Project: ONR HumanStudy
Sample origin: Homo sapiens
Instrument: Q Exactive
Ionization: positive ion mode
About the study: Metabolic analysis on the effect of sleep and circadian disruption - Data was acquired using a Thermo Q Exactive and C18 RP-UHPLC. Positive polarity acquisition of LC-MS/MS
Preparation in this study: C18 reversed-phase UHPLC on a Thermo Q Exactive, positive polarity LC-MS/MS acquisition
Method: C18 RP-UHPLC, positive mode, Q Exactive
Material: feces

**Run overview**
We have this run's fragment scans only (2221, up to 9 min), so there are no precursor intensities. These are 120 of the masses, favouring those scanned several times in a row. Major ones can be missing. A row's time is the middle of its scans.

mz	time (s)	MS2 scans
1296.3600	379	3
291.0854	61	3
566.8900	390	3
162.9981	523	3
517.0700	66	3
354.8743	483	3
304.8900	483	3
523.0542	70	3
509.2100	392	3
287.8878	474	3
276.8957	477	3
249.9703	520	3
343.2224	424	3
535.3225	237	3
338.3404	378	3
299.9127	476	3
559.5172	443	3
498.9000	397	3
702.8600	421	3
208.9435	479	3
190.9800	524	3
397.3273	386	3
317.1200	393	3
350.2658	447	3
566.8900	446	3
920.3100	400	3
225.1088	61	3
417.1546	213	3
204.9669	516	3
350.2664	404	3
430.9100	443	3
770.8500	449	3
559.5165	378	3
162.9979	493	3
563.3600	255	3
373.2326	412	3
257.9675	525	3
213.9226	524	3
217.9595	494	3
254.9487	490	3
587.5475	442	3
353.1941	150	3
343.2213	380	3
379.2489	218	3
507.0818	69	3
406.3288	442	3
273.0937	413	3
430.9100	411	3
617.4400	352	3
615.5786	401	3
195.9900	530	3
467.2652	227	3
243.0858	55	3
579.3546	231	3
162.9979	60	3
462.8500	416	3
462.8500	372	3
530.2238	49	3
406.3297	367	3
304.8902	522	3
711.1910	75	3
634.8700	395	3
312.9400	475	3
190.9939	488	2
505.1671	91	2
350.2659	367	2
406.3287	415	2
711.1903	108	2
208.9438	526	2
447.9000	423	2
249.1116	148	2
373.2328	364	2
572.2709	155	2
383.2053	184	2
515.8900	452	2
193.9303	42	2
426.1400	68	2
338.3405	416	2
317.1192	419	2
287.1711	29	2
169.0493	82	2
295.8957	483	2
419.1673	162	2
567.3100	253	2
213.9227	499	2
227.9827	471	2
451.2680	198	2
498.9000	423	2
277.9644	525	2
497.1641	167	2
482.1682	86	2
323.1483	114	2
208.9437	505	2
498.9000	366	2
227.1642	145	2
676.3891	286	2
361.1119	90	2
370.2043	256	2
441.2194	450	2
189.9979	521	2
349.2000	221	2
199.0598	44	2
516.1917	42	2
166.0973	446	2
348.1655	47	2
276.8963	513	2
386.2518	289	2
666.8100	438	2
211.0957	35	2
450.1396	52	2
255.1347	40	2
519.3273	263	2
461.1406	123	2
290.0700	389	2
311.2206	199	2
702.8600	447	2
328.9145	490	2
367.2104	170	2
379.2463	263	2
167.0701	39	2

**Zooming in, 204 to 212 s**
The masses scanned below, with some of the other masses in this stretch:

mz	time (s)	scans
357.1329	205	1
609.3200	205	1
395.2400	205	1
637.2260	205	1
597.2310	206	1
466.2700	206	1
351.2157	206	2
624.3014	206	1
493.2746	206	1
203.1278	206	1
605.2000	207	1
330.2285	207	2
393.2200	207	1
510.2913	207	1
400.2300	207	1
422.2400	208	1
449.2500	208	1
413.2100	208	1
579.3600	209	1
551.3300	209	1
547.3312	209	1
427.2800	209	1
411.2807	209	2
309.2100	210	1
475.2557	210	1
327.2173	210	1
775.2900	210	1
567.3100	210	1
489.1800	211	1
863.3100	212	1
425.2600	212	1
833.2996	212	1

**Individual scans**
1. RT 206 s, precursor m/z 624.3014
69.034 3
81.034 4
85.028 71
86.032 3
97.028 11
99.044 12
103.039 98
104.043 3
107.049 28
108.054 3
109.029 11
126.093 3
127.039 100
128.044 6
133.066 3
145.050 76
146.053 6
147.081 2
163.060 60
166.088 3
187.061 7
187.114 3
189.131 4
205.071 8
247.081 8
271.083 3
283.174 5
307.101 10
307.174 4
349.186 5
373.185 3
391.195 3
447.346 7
Likely formula C31H42O12 ([M+NH4]+, ion C31H46NO12+). Likely class: Saccharolipids.
Ranked candidates for C31H42O12 [M+NH4]+: CC(O)(CC(=O)O)CC(=O)OCC1OC(OC(CCCCc2ccc(O)cc2)CCc2ccc(O)cc2)C(O)C(O)C1O (in silico) (15%) | other (85%)
Peak assignments: 349.186: C16H29O8+ | 307.174: C14H27O7+ | 307.101: C12H19O9+ | 283.174: C12H27O7+ | 247.081: C10H15O7+ | 205.071: C8H13O6+ | 187.061: C8H11O5+ | 163.060: C6H11O5+ | 145.050: C6H9O4+ | 127.039: C6H7O3+ | 109.029: C6H5O2+ | 107.049: C7H7O+ | 103.039: C4H7O3+ | 99.044: C5H7O2+ | 97.028: C5H5O2+ | 85.028: C4H5O2+

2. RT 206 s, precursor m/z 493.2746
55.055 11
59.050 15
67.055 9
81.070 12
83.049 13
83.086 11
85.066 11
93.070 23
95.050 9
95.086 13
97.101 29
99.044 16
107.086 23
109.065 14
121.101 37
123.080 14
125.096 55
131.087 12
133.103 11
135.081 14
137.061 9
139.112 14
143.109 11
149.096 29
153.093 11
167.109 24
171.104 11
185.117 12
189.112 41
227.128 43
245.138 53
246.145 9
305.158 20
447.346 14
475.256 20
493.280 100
Low-mass fragments fit 121.101 C9H13+, 107.086 C8H11+, 97.101 C7H13+, 95.086 C7H11+, 95.050 C6H7O+, 93.070 C7H9+, 83.086 C6H11+, 81.070 C6H9+, 67.055 C5H7+, 59.050 C3H7O+, 55.055 C4H7+. Ranked ion formulas (unconfirmed): C22H41N2O10+ 0.09. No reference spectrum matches.

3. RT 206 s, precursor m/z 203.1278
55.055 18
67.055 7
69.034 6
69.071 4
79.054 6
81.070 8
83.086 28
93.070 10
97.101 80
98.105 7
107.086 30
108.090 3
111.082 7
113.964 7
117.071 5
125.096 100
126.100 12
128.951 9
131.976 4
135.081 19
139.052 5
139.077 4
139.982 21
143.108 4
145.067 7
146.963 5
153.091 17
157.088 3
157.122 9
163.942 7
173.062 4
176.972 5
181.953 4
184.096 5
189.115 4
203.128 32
[M+H]+ of C10H18O4; best candidate, uncertain: COC(=O)CCCCCCCC(=O)O.
Ranked candidates for C10H18O4 [M+H]+: COC(=O)CCCCCCCC(=O)O (64%) | Sebacic acid, O=C(O)CCCCCCCCC(=O)O (9%) | other (27%)
Peak assignments: 203.128: C10H19O4+ precursor | 157.122: C9H17O2+ (CH2O2 lost) | 153.091: C9H13O2+ | 135.081: C9H11O+ | 125.096: C8H13O+ (C2H6O3 lost) | 117.071: C9H9+ | 111.082: C7H11O+ (C3H8O3 lost) | 107.086: C8H11+ | 97.101: C7H13+ | 93.070: C7H9+ | 83.086: C6H11+ | 81.070: C6H9+ | 79.054: C6H7+ | 69.034: C4H5O+ | 67.055: C5H7+ | 55.055: C4H7+

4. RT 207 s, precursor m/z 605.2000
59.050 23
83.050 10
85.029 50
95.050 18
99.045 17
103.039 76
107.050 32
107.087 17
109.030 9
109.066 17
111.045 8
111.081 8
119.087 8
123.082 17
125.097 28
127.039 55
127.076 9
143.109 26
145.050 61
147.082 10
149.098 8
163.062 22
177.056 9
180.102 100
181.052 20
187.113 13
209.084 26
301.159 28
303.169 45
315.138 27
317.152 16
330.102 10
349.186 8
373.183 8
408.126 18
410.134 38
Low-mass fragments fit 127.076 C7H11O2+, 125.097 C8H13O+, 123.082 C8H11O+, 119.087 C9H11+, 109.066 C7H9O+, 107.087 C8H11+, 103.039 C4H7O3+, 99.045 C5H7O2+, 85.029 C4H5O2+, 59.050 C3H7O+. No confident formula. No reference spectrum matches.

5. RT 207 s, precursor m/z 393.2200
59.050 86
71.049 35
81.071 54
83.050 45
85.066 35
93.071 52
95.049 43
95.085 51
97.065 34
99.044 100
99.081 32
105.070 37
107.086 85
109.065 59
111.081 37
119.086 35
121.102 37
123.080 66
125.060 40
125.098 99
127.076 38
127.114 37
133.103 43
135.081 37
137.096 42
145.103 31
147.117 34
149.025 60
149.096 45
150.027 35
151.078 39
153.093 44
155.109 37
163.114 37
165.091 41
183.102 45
Low-mass fragments fit 147.117 C11H15+, 121.102 C9H13+, 119.086 C9H11+, 107.086 C8H11+, 105.070 C8H9+, 99.081 C6H11O+, 95.085 C7H11+, 93.071 C7H9+, 85.066 C5H9O+, 83.050 C5H7O+, 81.071 C6H9+, 59.050 C3H7O+. No confident formula. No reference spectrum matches.

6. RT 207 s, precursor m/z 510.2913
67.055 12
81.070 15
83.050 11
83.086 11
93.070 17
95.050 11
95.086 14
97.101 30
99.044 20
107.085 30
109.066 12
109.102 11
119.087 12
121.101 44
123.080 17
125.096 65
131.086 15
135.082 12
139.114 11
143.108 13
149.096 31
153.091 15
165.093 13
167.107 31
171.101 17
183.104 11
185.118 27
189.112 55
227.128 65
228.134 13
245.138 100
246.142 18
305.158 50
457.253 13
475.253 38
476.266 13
Likely formula C23H40O11 ([M+NH4]+, ion C23H44NO11+).
Peak assignments: 475.253: C23H39O10+ (H2O + NH3 lost) | 305.158: C14H25O7+ | 245.138: C12H21O5+ | 227.128: C12H19O4+ | 189.112: C9H17O4+ | 185.118: C10H17O3+ | 171.101: C9H15O3+ | 167.107: C10H15O2+ | 153.091: C9H13O2+ | 149.096: C10H13O+ | 131.086: C10H11+ | 125.096: C8H13O+ | 123.080: C8H11O+ | 121.101: C9H13+ | 109.102: C8H13+ | 109.066: C7H9O+ | 107.085: C8H11+ | 99.044: C5H7O2+ | 97.101: C7H13+ | 95.086: C7H11+ | 95.050: C6H7O+ | 93.070: C7H9+ | 83.086: C6H11+ | 83.050: C5H7O+ | 81.070: C6H9+ | 67.055: C5H7+

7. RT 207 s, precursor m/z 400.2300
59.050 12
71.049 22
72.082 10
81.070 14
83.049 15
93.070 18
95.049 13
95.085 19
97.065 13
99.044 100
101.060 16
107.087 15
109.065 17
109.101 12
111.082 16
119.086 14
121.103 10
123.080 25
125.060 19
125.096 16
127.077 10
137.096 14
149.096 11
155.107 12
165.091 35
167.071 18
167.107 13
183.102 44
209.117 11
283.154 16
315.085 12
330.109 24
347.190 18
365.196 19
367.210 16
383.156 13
Likely formula C20H30O7 ([M+NH4]+, ion C20H34NO7+).
Peak assignments: 365.196: C20H29O6+ (H2O + NH3 lost) | 283.154: C15H23O5+ | 209.117: C12H17O3+ | 183.102: C10H15O3+ | 167.107: C10H15O2+ | 167.071: C9H11O3+ | 165.091: C10H13O2+ | 155.107: C9H15O2+ | 149.096: C10H13O+ | 137.096: C9H13O+ | 125.096: C8H13O+ | 125.060: C7H9O2+ | 123.080: C8H11O+ | 119.086: C9H11+ | 111.082: C7H11O+ | 109.101: C8H13+ | 109.065: C7H9O+ | 107.087: C8H11+ | 101.060: C5H9O2+ | 99.044: C5H7O2+ | 97.065: C6H9O+ | 95.085: C7H11+ | 95.049: C6H7O+ | 93.070: C7H9+ | 83.049: C5H7O+ | 81.070: C6H9+ | 71.049: C4H7O+ | 59.050: C3H7O+

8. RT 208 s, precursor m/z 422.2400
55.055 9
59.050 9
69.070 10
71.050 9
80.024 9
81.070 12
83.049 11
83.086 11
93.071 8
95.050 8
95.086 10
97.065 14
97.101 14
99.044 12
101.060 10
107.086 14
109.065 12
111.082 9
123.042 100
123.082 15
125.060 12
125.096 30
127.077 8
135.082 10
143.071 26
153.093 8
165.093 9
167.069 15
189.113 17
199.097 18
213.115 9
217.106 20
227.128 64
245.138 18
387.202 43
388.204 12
Best ion formula, uncertain: C19H36NO9+. This scan alone may not settle the call.
Peak assignments: 387.202: C19H31O8+ (H2O + NH3 lost) | 245.138: C12H21O5+ | 227.128: C12H19O4+ | 217.106: C10H17O5+ | 199.097: C10H15O4+ | 189.113: C9H17O4+ | 167.069: C9H11O3+ | 143.071: C7H11O3+ | 135.082: C9H11O+ | 125.096: C8H13O+ | 125.060: C7H9O2+ | 111.082: C7H11O+ | 109.065: C7H9O+ | 107.086: C8H11+ | 101.060: C5H9O2+ | 99.044: C5H7O2+ | 97.101: C7H13+ | 97.065: C6H9O+ | 95.086: C7H11+ | 95.050: C6H7O+ | 93.071: C7H9+ | 83.086: C6H11+ | 83.049: C5H7O+ | 81.070: C6H9+ | 71.050: C4H7O+ | 69.070: C5H9+ | 59.050: C3H7O+ | 55.055: C4H7+

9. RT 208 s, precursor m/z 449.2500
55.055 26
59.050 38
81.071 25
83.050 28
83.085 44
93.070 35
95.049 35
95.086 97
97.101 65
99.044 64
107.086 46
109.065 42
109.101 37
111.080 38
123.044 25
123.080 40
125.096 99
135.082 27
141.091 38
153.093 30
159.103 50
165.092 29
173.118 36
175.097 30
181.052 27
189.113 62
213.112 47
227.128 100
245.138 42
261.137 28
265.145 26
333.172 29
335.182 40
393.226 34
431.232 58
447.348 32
Low-mass fragments fit 109.101 C8H13+, 107.086 C8H11+, 97.101 C7H13+, 95.086 C7H11+, 93.070 C7H9+, 83.085 C6H11+, 81.071 C6H9+, 59.050 C3H7O+, 55.055 C4H7+. Ranked ion formulas (unconfirmed): C20H37N2O9+ 0.08. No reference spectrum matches.

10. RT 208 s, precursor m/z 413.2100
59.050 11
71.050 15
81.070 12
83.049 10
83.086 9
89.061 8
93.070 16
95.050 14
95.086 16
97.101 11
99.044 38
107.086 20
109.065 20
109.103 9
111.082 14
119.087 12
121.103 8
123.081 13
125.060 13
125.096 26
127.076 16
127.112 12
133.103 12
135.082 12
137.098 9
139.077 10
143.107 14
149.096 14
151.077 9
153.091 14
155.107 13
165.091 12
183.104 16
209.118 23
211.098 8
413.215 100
Low-mass fragments fit 121.103 C9H13+, 111.082 C7H11O+, 109.103 C8H13+, 107.086 C8H11+, 97.101 C7H13+, 95.086 C7H11+, 93.070 C7H9+, 89.061 C4H9O2+, 83.086 C6H11+, 81.070 C6H9+, 59.050 C3H7O+. Ranked ion formulas (unconfirmed): C28H29O3+ 0.38. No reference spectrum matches.

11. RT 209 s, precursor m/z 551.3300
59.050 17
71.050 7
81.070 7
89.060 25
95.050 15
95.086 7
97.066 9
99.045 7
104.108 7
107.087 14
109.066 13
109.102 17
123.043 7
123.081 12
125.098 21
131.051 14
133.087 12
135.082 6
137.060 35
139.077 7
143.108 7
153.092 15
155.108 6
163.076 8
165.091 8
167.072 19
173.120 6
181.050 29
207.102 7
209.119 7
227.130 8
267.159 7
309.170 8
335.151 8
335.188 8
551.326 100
Low-mass fragments fit 155.108 C9H15O2+, 143.108 C8H15O2+, 109.102 C8H13+, 109.066 C7H9O+, 107.087 C8H11+, 104.108 C5H14NO+, 95.086 C7H11+, 89.060 C4H9O2+, 81.070 C6H9+, 59.050 C3H7O+. No confident formula. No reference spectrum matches.

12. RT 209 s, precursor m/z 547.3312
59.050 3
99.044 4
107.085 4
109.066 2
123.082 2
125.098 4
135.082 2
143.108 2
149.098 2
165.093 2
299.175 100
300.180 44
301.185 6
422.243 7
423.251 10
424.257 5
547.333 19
Likely formula C32H42N4O4 ([M+H]+, ion C32H43N4O4+). This scan alone may not settle the call.
Peak assignments: 547.333: C32H43N4O4+ precursor | 424.257: C25H34N3O3+ | 423.251: C27H35O4+ | 422.243: C25H32N3O3+ | 299.175: C18H23N2O2+

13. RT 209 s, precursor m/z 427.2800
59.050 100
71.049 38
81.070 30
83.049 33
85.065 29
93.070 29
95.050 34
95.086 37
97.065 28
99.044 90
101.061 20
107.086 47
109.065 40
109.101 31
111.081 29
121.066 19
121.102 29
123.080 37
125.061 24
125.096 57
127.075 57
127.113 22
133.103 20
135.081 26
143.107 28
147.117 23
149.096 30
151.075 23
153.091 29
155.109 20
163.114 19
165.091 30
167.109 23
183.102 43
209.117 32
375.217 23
Low-mass fragments fit 147.117 C11H15+, 121.102 C9H13+, 109.101 C8H13+, 107.086 C8H11+, 101.061 C5H9O2+, 95.086 C7H11+, 95.050 C6H7O+, 93.070 C7H9+, 81.070 C6H9+, 59.050 C3H7O+. Ranked ion formulas (unconfirmed): C22H39N2O6+ 0.18. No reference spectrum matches. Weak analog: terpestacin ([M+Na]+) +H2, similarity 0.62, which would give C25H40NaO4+.

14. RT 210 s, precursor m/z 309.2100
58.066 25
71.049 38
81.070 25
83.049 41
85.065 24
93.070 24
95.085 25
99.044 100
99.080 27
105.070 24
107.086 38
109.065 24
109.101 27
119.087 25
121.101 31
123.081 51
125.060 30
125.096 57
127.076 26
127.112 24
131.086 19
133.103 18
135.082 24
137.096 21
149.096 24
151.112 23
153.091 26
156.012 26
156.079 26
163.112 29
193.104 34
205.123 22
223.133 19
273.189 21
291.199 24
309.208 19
Precursor loses H2O to 291.199, 2 H2O to 273.189. Low-mass fragments fit 131.086 C10H11+, 121.101 C9H13+, 109.101 C8H13+, 107.086 C8H11+, 105.070 C8H9+, 93.070 C7H9+, 81.070 C6H9+, 58.066 C3H8N+. No confident formula. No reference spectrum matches.

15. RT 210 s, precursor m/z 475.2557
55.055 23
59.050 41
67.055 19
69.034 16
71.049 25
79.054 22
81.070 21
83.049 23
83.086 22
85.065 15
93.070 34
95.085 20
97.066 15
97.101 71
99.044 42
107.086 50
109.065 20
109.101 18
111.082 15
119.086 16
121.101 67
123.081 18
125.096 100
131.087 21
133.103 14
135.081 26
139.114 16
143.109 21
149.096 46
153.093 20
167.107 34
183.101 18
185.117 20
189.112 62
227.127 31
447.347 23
Comes out with scan 6, and the two masses fit one molecule, C23H40O11, as [M+NH4]+ there and [M+H-H2O]+ here. Going by this scan only: Low-mass fragments fit 121.101 C9H13+, 119.086 C9H11+, 111.082 C7H11O+, 109.101 C8H13+, 107.086 C8H11+, 97.101 C7H13+, 95.085 C7H11+, 93.070 C7H9+, 83.086 C6H11+, 81.070 C6H9+, 79.054 C6H7+, 67.055 C5H7+, 59.050 C3H7O+, 55.055 C4H7+. Ranked ion formulas (unconfirmed): C23H39O10+ 0.18. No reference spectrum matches.

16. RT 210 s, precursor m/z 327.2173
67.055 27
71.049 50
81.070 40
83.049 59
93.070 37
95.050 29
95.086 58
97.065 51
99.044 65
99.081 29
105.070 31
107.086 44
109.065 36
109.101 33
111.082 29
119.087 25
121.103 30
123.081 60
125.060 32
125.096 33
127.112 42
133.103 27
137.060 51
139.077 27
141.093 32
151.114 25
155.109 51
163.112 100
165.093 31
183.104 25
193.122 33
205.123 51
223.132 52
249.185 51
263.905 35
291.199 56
Likely formula C18H30O5 ([M+H]+, ion C18H31O5+).
Peak assignments: 249.185: C16H25O2+ (C2H6O3 lost) | 223.132: C13H19O3+ | 193.122: C12H17O2+ | 163.112: C11H15O+ | 137.060: C8H9O2+ | 127.112: C8H15O+ | 125.096: C8H13O+ | 125.060: C7H9O2+ | 123.081: C8H11O+ | 111.082: C7H11O+ | 109.101: C8H13+ | 109.065: C7H9O+ | 107.086: C8H11+ | 105.070: C8H9+ | 99.081: C6H11O+ | 99.044: C5H7O2+ | 97.065: C6H9O+ | 95.086: C7H11+ | 95.050: C6H7O+ | 93.070: C7H9+ | 83.049: C5H7O+ | 81.070: C6H9+ | 71.049: C4H7O+ | 67.055: C5H7+

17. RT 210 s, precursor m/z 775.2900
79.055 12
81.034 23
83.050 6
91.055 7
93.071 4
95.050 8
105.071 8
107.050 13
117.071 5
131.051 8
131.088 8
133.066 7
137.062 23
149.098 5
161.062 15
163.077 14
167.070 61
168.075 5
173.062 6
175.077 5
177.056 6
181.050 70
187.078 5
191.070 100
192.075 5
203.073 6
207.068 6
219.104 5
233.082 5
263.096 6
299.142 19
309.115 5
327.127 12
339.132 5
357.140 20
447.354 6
Low-mass fragments fit 107.050 C7H7O+, 105.071 C8H9+, 95.050 C6H7O+, 91.055 C7H7+, 79.055 C6H7+. No confident formula. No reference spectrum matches.

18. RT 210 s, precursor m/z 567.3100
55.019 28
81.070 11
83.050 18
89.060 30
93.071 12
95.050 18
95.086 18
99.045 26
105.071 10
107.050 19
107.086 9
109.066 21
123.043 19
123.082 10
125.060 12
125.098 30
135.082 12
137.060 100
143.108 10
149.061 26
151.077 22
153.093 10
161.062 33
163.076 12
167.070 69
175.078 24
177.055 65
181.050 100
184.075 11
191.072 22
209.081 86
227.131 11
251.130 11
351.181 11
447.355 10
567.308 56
Low-mass fragments fit 143.108 C8H15O2+, 123.082 C8H11O+, 109.066 C7H9O+, 107.086 C8H11+, 105.071 C8H9+, 95.086 C7H11+, 93.071 C7H9+, 89.060 C4H9O2+, 81.070 C6H9+, 55.019 C3H3O+. No confident formula. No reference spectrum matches.

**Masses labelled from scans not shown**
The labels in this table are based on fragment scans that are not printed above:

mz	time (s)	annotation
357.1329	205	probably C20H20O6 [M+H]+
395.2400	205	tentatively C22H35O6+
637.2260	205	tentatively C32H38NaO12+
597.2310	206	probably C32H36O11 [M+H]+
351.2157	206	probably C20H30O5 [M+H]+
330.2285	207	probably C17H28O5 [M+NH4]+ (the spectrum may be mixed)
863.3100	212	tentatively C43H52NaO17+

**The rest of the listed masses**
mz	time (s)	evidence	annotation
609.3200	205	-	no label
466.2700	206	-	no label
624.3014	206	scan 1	probably C31H42O12 [M+NH4]+
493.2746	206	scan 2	no label
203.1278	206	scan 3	tentatively COC(=O)CCCCCCCC(=O)O, C10H18O4 [M+H]+
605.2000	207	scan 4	no label
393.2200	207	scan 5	no label
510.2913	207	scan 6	probably C23H40O11 [M+NH4]+
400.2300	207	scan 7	probably C20H30O7 [M+NH4]+
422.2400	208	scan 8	tentatively C19H36NO9+
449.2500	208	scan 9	no label
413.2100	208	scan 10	no label
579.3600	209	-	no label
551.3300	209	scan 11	no label
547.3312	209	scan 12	probably C32H42N4O4 [M+H]+
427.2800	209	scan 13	no label
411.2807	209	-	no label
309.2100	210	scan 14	no label
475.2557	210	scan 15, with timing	probably [M+H-H2O]+ of the molecule that gives 510.2913 (C23H40O11)
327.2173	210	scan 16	probably C18H30O5 [M+H]+
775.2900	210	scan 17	no label
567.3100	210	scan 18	no label
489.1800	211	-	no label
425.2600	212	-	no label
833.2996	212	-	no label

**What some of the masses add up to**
- At 207 s, 2 masses probably come from one molecule, C23H40O11: 510.2913 [M+NH4]+ and 475.2557 [M+H-H2O]+.